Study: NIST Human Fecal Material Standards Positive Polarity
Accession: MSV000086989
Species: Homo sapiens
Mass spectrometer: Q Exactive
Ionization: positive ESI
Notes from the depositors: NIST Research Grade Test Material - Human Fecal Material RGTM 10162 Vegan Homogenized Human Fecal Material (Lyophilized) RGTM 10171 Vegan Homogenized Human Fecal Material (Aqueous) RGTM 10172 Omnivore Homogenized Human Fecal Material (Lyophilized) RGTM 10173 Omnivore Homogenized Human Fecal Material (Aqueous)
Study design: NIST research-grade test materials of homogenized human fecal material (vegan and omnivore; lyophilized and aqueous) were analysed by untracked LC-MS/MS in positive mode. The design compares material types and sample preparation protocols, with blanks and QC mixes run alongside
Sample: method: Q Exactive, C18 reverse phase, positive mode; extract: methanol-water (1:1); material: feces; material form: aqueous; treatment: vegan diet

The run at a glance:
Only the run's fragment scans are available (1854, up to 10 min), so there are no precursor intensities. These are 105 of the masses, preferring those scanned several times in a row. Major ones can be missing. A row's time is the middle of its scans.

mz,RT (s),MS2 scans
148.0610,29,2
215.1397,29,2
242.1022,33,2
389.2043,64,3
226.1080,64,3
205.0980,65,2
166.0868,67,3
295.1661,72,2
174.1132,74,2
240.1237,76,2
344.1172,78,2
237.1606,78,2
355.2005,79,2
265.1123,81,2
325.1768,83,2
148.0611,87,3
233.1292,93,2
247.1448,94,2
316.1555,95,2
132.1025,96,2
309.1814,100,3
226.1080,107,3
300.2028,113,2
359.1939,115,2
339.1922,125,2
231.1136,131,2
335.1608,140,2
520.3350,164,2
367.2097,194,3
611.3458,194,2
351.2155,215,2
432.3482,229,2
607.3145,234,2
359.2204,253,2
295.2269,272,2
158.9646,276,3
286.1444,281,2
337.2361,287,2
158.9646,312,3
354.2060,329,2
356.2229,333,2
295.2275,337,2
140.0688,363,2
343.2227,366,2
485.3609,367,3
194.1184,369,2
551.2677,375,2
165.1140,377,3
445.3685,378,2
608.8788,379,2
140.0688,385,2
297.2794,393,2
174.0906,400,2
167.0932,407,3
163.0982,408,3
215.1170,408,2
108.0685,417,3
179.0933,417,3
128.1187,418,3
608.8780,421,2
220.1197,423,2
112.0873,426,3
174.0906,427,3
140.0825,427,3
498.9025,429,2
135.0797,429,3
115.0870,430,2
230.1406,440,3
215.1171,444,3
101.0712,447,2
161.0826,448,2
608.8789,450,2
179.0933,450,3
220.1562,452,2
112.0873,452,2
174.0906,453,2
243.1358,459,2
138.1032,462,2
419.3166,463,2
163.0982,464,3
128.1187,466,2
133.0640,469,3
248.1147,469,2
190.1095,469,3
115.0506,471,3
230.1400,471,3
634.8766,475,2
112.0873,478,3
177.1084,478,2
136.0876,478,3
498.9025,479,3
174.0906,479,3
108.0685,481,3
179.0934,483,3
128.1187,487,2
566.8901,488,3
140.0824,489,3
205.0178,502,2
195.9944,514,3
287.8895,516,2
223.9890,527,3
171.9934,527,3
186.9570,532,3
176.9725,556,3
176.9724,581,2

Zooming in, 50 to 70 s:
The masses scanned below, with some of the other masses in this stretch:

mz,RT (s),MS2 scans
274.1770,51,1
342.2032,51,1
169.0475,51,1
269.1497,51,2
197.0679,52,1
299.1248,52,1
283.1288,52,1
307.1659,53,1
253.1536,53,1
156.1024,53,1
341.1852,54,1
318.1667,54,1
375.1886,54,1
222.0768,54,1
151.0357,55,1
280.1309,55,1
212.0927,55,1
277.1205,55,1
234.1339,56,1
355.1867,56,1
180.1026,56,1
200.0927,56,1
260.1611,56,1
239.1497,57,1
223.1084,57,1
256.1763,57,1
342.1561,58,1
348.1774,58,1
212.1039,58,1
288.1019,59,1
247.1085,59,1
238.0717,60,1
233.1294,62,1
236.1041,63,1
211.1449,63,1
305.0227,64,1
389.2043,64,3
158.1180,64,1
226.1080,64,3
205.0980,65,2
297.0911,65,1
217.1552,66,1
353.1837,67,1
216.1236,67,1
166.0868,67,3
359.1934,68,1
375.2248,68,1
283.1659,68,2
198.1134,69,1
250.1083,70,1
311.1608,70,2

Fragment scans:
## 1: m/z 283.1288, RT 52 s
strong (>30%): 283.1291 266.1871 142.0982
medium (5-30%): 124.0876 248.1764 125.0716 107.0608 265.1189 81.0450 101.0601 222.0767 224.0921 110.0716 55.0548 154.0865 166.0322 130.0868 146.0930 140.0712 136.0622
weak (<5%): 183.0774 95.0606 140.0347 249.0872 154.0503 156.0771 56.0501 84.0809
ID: Ion formula probably C13H19N2O5+. A better scan would help confirm this.

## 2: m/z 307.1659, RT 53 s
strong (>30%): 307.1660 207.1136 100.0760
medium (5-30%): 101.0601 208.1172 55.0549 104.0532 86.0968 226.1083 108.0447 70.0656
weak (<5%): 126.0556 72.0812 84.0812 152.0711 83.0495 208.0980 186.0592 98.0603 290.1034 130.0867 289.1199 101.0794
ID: Ion formula probably C16H23N2O4+. This spectrum alone may not be enough to confirm it.
Annotated peaks: 55.0549 C4H7+; 70.0656 C4H8N+; 72.0812 C4H10N+; 83.0495 C5H7O+; 84.0812 C5H10N+; 86.0968 C5H12N+; 98.0603 C5H8NO+; 100.0760 C5H10NO+; 101.0601 C5H9O2+; 108.0447 C6H6NO+; 126.0556 C6H8NO2+; 130.0867 C6H12NO2+; 152.0711 C8H10NO2+; 207.1136 C11H15N2O2+; 208.0980 C11H14NO3+ loss of C5H9NO; 226.1083 C11H16NO4+ loss of C5H7N; 307.1660 precursor

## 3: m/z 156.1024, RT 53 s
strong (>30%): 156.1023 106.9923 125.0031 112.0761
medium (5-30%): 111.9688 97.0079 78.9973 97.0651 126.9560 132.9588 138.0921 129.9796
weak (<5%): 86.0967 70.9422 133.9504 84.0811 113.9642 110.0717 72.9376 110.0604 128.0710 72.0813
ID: Composition C8H14NO2+; not identified further. Some main peaks are unassigned, so the spectrum may be mixed.

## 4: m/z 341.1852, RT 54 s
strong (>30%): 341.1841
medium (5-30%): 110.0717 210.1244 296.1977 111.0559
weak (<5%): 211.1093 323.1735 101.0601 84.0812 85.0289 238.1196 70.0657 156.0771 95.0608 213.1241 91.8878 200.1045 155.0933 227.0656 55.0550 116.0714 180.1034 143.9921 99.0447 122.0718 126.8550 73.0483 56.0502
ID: Ion C15H25N4O5+, likely [M+H]+ of C15H24N4O5; structure open.
Annotated peaks: 55.0550 C4H7+; 56.0502 C3H6N+; 70.0657 C4H8N+; 84.0812 C5H10N+; 85.0289 C4H5O2+; 95.0608 C5H7N2+; 99.0447 C5H7O2+; 101.0601 C5H9O2+; 110.0717 C5H8N3+; 111.0559 C5H7N2O+; 116.0714 C5H10NO2+; 122.0718 C6H8N3+; 155.0933 C6H11N4O+; 156.0771 C6H10N3O2+; 180.1034 C10H14NO2+; 200.1045 C8H14N3O3+; 210.1244 C10H16N3O2+; 211.1093 C10H15N2O3+; 213.1241 C10H17N2O3+; 238.1196 C11H16N3O3+; 323.1735 C15H23N4O4+ loss of H2O; 341.1841 precursor

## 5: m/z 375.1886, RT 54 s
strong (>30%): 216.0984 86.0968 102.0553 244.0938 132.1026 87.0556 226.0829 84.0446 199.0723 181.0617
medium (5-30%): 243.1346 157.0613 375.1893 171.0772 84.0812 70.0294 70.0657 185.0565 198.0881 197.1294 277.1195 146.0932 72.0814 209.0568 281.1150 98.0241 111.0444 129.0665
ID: [M+H]+ of C15H26N4O7; a weak lead is Asn-Glu-Ile, CCC(C)C(NC(=O)C(CCC(=O)O)NC(=O)C(N)CC(N)=O)C(=O)O or something close to it.
Annotated peaks: 70.0294 C3H4NO+; 70.0657 C4H8N+; 72.0814 C4H10N+; 84.0446 C4H6NO+; 84.0812 C5H10N+; 86.0968 C5H12N+; 87.0556 C3H7N2O+; 98.0241 C4H4NO2+; 102.0553 C4H8NO2+; 111.0444 C6H7O2+; 129.0665 C5H9N2O2+; 132.1026 C6H14NO2+; 146.0932 C5H12N3O2+; 157.0613 C6H9N2O3+; 171.0772 C7H11N2O3+; 181.0617 C8H9N2O3+; 185.0565 C7H9N2O4+; 197.1294 C10H17N2O2+; 198.0881 C8H12N3O3+; 199.0723 C8H11N2O4+; 216.0984 C8H14N3O4+; 226.0829 C9H12N3O4+; 243.1346 C11H19N2O4+; 244.0938 C9H14N3O5+; 277.1195 C14H17N2O4+; 281.1150 C13H17N2O5+; 375.1893 precursor
Possible structures for C15H26N4O7 [M+H]+ (probability): Asn-Glu-Ile, CCC(C)C(NC(=O)C(CCC(=O)O)NC(=O)C(N)CC(N)=O)C(=O)O (0.34); Asn-Glu-Leu, CC(C)CC(NC(=O)C(CCC(=O)O)NC(=O)C(N)CC(N)=O)C(=O)O (0.03); something else (0.63)

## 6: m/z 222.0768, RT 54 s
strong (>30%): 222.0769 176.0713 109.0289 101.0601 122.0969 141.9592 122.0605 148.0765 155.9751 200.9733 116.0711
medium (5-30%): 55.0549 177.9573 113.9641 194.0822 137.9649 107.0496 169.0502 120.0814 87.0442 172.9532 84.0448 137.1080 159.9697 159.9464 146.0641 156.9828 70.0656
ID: Ion C11H12NO4+, likely [M+H]+ of C11H11NO4; structure open.
Annotated peaks: 55.0549 C4H7+; 70.0656 C4H8N+; 84.0448 C4H6NO+; 87.0442 C4H7O2+; 101.0601 C5H9O2+; 107.0496 C7H7O+; 109.0289 C6H5O2+; 120.0814 C8H10N+; 122.0605 C7H8NO+; 122.0969 C8H12N+ loss of C3O4; 148.0765 C9H10NO+ loss of C2H2O3; 169.0502 C8H9O4+ loss of C3H3N; 176.0713 C10H10NO2+ loss of CH2O2; 194.0822 C10H12NO3+ loss of CO; 222.0769 precursor
Possible structures for C11H11NO4 [M+H]+ (probability): 1-(4-hydroxyphenyl)-5-oxopyrrolidine-2-carboxylic acid, O=C(O)C1CCC(=O)N1c1ccc(O)cc1 (0.18); something else (0.82)

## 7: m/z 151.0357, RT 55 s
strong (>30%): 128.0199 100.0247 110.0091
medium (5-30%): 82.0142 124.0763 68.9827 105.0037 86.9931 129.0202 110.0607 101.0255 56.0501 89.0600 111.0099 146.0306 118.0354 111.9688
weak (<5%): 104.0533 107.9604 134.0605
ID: Likely magnesium adduct ion: MgC5H7N2O2+.

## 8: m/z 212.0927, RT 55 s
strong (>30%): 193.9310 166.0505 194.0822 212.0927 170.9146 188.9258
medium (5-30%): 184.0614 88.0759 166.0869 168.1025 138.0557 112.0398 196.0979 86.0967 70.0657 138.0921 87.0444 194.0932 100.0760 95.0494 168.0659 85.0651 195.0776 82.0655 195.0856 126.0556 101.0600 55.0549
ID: Ion formula probably C10H14NO4+.
Annotated peaks: 55.0549 C4H7+; 70.0657 C4H8N+; 82.0655 C5H8N+; 85.0651 C5H9O+; 87.0444 C4H7O2+; 88.0759 C4H10NO+; 95.0494 C6H7O+; 100.0760 C5H10NO+; 101.0600 C5H9O2+; 112.0398 C5H6NO2+; 126.0556 C6H8NO2+ loss of C4H6O2; 138.0557 C7H8NO2+ loss of C3H6O2; 138.0921 C8H12NO+ loss of C2H2O3; 166.0505 C8H8NO3+ loss of C2H6O; 166.0869 C9H12NO2+ loss of CH2O2; 168.0659 C8H10NO3+ loss of C2H4O; 168.1025 C9H14NO2+ loss of CO2; 184.0614 C8H10NO4+ loss of C2H4; 194.0822 C10H12NO3+ loss of H2O; 212.0927 precursor

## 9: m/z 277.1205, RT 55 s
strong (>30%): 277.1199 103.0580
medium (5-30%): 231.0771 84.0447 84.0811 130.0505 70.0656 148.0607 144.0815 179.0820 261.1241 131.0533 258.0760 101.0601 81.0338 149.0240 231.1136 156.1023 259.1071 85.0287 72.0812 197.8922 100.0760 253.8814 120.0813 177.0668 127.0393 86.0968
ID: By mass alone: 156.1023 C8H14NO2+, 148.0607 C5H10NO4+, 144.0815 C10H10N+, 130.0505 C5H8NO3+, 127.0393 C6H7O3+, 120.0813 C8H10N+, 101.0601 C5H9O2+, 100.0760 C5H10NO+, 86.0968 C5H12N+, 85.0287 C4H5O2+, 84.0811 C5H10N+, 84.0447 C4H6NO+, 81.0338 C5H5O+, 72.0812 C4H10N+, 70.0656 C4H8N+. Commonly read as 84.0811 (lysine or pipecolate immonium), 84.0447 (glutamate or glutamine fragment), 70.0656 (proline immonium), though other structures fit.

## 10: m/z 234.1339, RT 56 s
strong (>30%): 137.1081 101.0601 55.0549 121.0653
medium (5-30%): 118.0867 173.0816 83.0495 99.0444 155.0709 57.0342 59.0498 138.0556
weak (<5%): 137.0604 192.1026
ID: Ion formula probably C10H20NO5+. Another ion of the same compound would help confirm this.
Annotated peaks: 55.0549 C4H7+; 57.0342 C3H5O+; 59.0498 C3H7O+; 83.0495 C5H7O+; 99.0444 C5H7O2+; 101.0601 C5H9O2+; 118.0867 C5H12NO2+; 121.0653 C8H9O+; 137.0604 C8H9O2+; 138.0556 C7H8NO2+; 155.0709 C8H11O3+; 173.0816 C8H13O4+ loss of C2H7NO

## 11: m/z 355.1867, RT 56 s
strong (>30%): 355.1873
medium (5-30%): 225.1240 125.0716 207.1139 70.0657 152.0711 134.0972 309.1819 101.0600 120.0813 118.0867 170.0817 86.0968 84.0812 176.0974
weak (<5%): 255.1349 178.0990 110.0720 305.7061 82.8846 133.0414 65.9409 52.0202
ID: Losses from the precursor: CH2O2 to 309.1819. Tentative formulas, best first: C17H27N2O6+ 0.76. Top candidate: [M+H]+ of C17H26N2O6. If C17H27N2O6+: peaks explained: 309.1819 C16H25N2O4+, 255.1349 C12H19N2O4+, 225.1240 C11H17N2O3+, 207.1139 C11H15N2O2+, 170.0817 C8H12NO3+, 152.0711 C8H10NO2+, 134.0972 C9H12N+, 125.0716 C6H9N2O+, 120.0813 C8H10N+, 118.0867 C5H12NO2+, 101.0600 C5H9O2+, 86.0968 C5H12N+, 84.0812 C5H10N+, 70.0657 C4H8N+.

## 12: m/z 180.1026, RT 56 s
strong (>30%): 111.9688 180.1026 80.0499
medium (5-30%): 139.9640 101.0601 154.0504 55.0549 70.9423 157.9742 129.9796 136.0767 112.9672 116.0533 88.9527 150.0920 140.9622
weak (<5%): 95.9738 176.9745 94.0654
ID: Ion formula probably C10H14NO2+. Some main peaks are unassigned, so the spectrum may be mixed.

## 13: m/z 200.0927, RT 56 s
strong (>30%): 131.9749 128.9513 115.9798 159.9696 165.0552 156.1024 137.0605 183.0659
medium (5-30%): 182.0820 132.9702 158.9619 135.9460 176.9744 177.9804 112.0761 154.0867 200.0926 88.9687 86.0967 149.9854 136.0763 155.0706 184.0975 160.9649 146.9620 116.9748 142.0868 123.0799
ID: Composition C9H14NO4+; not identified further. A better scan would help confirm this. Some main peaks are unassigned, so the spectrum may be mixed.

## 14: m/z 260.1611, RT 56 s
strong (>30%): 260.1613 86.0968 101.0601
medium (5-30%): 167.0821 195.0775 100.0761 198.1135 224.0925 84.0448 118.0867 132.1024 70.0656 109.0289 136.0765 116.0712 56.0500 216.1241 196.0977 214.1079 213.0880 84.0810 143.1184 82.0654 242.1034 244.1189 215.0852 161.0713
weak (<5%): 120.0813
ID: Ion C11H22N3O4+, likely [M+H]+ of C11H21N3O4; structure open.
Annotated peaks: 56.0500 C3H6N+; 70.0656 C4H8N+; 82.0654 C5H8N+; 84.0448 C4H6NO+; 84.0810 C5H10N+; 86.0968 C5H12N+; 100.0761 C5H10NO+; 101.0601 C5H9O2+; 109.0289 C6H5O2+; 116.0712 C5H10NO2+; 118.0867 C5H12NO2+; 120.0813 C8H10N+; 132.1024 C6H14NO2+; 136.0765 C8H10NO+; 143.1184 C7H15N2O+; 161.0713 C9H9N2O+; 167.0821 C8H11N2O2+; 196.0977 C10H14NO3+; 198.1135 C10H16NO3+ loss of CH6N2O; 214.1079 C10H16NO4+ loss of CH6N2; 216.1241 C10H18NO4+ loss of CH4N2; 260.1613 precursor

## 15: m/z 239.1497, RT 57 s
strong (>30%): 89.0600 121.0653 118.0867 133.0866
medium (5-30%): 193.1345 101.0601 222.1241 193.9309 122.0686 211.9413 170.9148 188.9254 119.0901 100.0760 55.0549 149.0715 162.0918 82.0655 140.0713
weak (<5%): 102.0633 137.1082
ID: Ion C10H23O6+, likely [M+H]+ of C10H22O6; structure open.
Annotated peaks: 55.0549 C4H7+; 89.0600 C4H9O2+; 101.0601 C5H9O2+; 121.0653 C8H9O+; 133.0866 C6H13O3+
Possible structures for C10H22O6 [M+H]+ (probability): pentaethylene glycol, OCCOCCOCCOCCOCCO (0.45); something else (0.55)

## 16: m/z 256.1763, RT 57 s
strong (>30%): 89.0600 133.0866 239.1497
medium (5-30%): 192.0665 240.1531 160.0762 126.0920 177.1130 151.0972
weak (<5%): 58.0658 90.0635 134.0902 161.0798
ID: Comes out with scan 15, and the two masses fit one molecule, C10H22O6, as [M+H]+ there and [M+NH4]+ here. Likely pentaethylene glycol, OCCOCCOCCOCCOCCO (C10H22O6, [M+NH4]+). Likely class: Organooxygen compounds.
Annotated peaks: 89.0600 C4H9O2+; 133.0866 C6H13O3+; 151.0972 C6H15O4+; 177.1130 C8H17O4+; 239.1497 C10H23O6+ loss of NH3
Possible structures for C10H22O6 [M+NH4]+ (probability): pentaethylene glycol, OCCOCCOCCOCCOCCO (0.88); something else (0.12)

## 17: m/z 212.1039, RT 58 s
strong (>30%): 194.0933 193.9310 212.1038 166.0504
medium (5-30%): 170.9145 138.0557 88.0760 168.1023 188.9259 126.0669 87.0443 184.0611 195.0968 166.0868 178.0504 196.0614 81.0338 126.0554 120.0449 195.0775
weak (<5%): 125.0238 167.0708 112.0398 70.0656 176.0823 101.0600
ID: Ion C9H14N3O3+, likely [M+H]+ of C9H13N3O3; structure open.
Annotated peaks: 70.0656 C4H8N+; 81.0338 C5H5O+; 87.0443 C4H7O2+; 88.0760 C4H10NO+; 101.0600 C5H9O2+; 112.0398 C5H6NO2+; 120.0449 C7H6NO+ loss of C2H8N2O2; 125.0238 C6H5O3+ loss of C3H9N3; 126.0554 C6H8NO2+ loss of C3H6N2O; 126.0669 C5H8N3O+ loss of C4H6O2; 138.0557 C7H8NO2+ loss of C2H6N2O; 166.0504 C8H8NO3+ loss of CH6N2; 176.0823 C9H10N3O+ loss of 2 H2O; 194.0933 C9H12N3O2+ loss of H2O; 195.0775 C9H11N2O3+ loss of NH3; 212.1038 precursor

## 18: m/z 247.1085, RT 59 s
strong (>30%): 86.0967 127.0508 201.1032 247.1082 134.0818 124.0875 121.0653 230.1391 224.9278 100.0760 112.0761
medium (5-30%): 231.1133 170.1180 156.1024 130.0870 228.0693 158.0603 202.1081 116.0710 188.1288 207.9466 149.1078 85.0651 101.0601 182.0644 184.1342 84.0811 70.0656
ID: Ion formula probably C13H15N2O3+.

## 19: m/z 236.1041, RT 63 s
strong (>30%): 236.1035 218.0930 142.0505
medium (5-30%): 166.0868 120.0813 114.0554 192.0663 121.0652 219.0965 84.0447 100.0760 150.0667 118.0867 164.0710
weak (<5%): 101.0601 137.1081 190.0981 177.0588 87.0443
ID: Ion C11H14N3O3+, likely [M+H]+ of C11H13N3O3; structure open.
Annotated peaks: 84.0447 C4H6NO+; 87.0443 C4H7O2+; 100.0760 C5H10NO+; 101.0601 C5H9O2+; 114.0554 C5H8NO2+; 120.0813 C8H10N+; 121.0652 C8H9O+; 137.1081 C8H13N2+ loss of C3HNO3; 142.0505 C6H8NO3+ loss of C5H6N2; 150.0667 C7H8N3O+ loss of C4H6O2; 164.0710 C9H10NO2+ loss of C2H4N2O; 166.0868 C9H12NO2+ loss of C2H2N2O; 190.0981 C10H12N3O+ loss of CH2O2; 192.0663 C10H10NO3+ loss of CH4N2; 218.0930 C11H12N3O2+ loss of H2O; 236.1035 precursor
Possible structures for C11H13N3O3 [M+H]+ (probability): 4-[(2-oxo-1,3-dihydrobenzimidazol-5-yl)amino]butanoic acid, O=C(O)CCCNc1ccc2[nH]c(=O)[nH]c2c1 (0.17); something else (0.83)

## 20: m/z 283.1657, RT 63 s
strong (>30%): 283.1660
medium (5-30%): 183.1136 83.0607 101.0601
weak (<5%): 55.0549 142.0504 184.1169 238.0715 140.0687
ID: Ion formula probably C14H23N2O4+.
Annotated peaks: 55.0549 C4H7+; 83.0607 C4H7N2+; 101.0601 C5H9O2+; 142.0504 C6H8NO3+; 183.1136 C9H15N2O2+; 283.1660 precursor
Possible structures for C14H23N2O4 [M]+ (probability): Cc1n(CCCCC(=O)O)cc[n+]1CCCCC(=O)O (in silico) (0.16); something else (0.84)

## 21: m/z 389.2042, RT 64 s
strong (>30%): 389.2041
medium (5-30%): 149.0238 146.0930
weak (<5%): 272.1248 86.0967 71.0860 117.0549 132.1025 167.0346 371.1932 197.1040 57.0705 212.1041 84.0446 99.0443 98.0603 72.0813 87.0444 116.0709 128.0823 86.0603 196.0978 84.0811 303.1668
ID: Ion C16H29N4O7+, likely [M+H]+ of C16H28N4O7; structure open. A better scan would help confirm this.
Annotated peaks: 57.0705 C4H9+; 71.0860 C5H11+; 72.0813 C4H10N+; 84.0446 C4H6NO+; 84.0811 C5H10N+; 86.0603 C4H8NO+; 86.0967 C5H12N+; 87.0444 C4H7O2+; 98.0603 C5H8NO+; 99.0443 C5H7O2+; 116.0709 C5H10NO2+; 117.0549 C5H9O3+; 128.0823 C5H10N3O+; 132.1025 C6H14NO2+; 146.0930 C5H12N3O2+; 149.0238 C8H5O3+; 167.0346 C8H7O4+; 196.0978 C10H14NO3+; 197.1040 C8H13N4O2+; 212.1041 C9H14N3O3+; 272.1248 C11H18N3O5+; 303.1668 C12H23N4O5+ loss of C4H6O2; 371.1932 C16H27N4O6+ loss of H2O; 389.2041 precursor

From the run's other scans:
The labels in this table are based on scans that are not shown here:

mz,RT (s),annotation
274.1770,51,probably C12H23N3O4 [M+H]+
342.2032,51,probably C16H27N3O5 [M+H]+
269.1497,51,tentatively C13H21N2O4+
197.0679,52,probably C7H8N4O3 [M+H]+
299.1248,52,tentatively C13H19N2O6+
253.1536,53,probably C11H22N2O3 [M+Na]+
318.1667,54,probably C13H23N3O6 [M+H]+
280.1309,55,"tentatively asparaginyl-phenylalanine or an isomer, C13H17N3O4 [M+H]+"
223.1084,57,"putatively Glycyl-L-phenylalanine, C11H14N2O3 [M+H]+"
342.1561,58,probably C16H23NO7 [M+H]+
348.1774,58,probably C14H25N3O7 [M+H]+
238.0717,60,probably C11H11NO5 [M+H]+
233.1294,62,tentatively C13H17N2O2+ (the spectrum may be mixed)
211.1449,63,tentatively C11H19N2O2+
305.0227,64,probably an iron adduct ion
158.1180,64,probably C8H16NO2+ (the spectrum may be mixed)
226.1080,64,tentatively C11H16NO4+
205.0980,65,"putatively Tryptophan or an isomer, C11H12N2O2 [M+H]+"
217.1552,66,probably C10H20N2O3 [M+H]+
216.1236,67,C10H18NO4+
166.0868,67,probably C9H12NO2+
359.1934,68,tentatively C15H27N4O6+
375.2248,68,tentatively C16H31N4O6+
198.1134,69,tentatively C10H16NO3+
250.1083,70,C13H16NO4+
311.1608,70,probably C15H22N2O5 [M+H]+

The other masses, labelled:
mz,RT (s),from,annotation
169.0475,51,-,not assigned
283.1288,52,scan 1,tentatively C13H19N2O5+
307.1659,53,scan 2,tentatively C16H23N2O4+
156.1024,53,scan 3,probably C8H14NO2+ (the spectrum may be mixed)
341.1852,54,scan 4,probably C15H24N4O5 [M+H]+
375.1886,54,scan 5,"tentatively Asn-Glu-Ile or an isomer, C15H26N4O7 [M+H]+"
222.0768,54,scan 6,probably C11H11NO4 [M+H]+
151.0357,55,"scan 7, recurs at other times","probably a magnesium adduct ion (perhaps background, or a peak's tail)"
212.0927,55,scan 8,tentatively C10H14NO4+
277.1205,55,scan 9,not assigned
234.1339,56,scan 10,tentatively C10H20NO5+
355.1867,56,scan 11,not assigned
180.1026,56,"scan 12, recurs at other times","tentatively C10H14NO2+ (the spectrum may be mixed) (perhaps background, or a peak's tail)"
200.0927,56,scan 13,probably C9H14NO4+ (the spectrum may be mixed)
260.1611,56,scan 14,probably C11H21N3O4 [M+H]+
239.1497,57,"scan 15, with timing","probably [M+H]+ of the molecule that gives 256.1763 (likely pentaethylene glycol), usually a lab contaminant"
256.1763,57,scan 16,"likely pentaethylene glycol, C10H22O6 [M+NH4]+, usually a lab contaminant"
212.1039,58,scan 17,probably C9H13N3O3 [M+H]+
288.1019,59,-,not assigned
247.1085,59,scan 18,tentatively C13H15N2O3+
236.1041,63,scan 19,probably C11H13N3O3 [M+H]+
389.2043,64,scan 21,probably C16H28N4O7 [M+H]+
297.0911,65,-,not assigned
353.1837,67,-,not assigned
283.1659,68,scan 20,tentatively C14H23N2O4+

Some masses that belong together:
- At 57 s, 2 masses probably come from one molecule, likely pentaethylene glycol (C10H22O6), usually a lab contaminant: 256.1763 [M+NH4]+ and 239.1497 [M+H]+.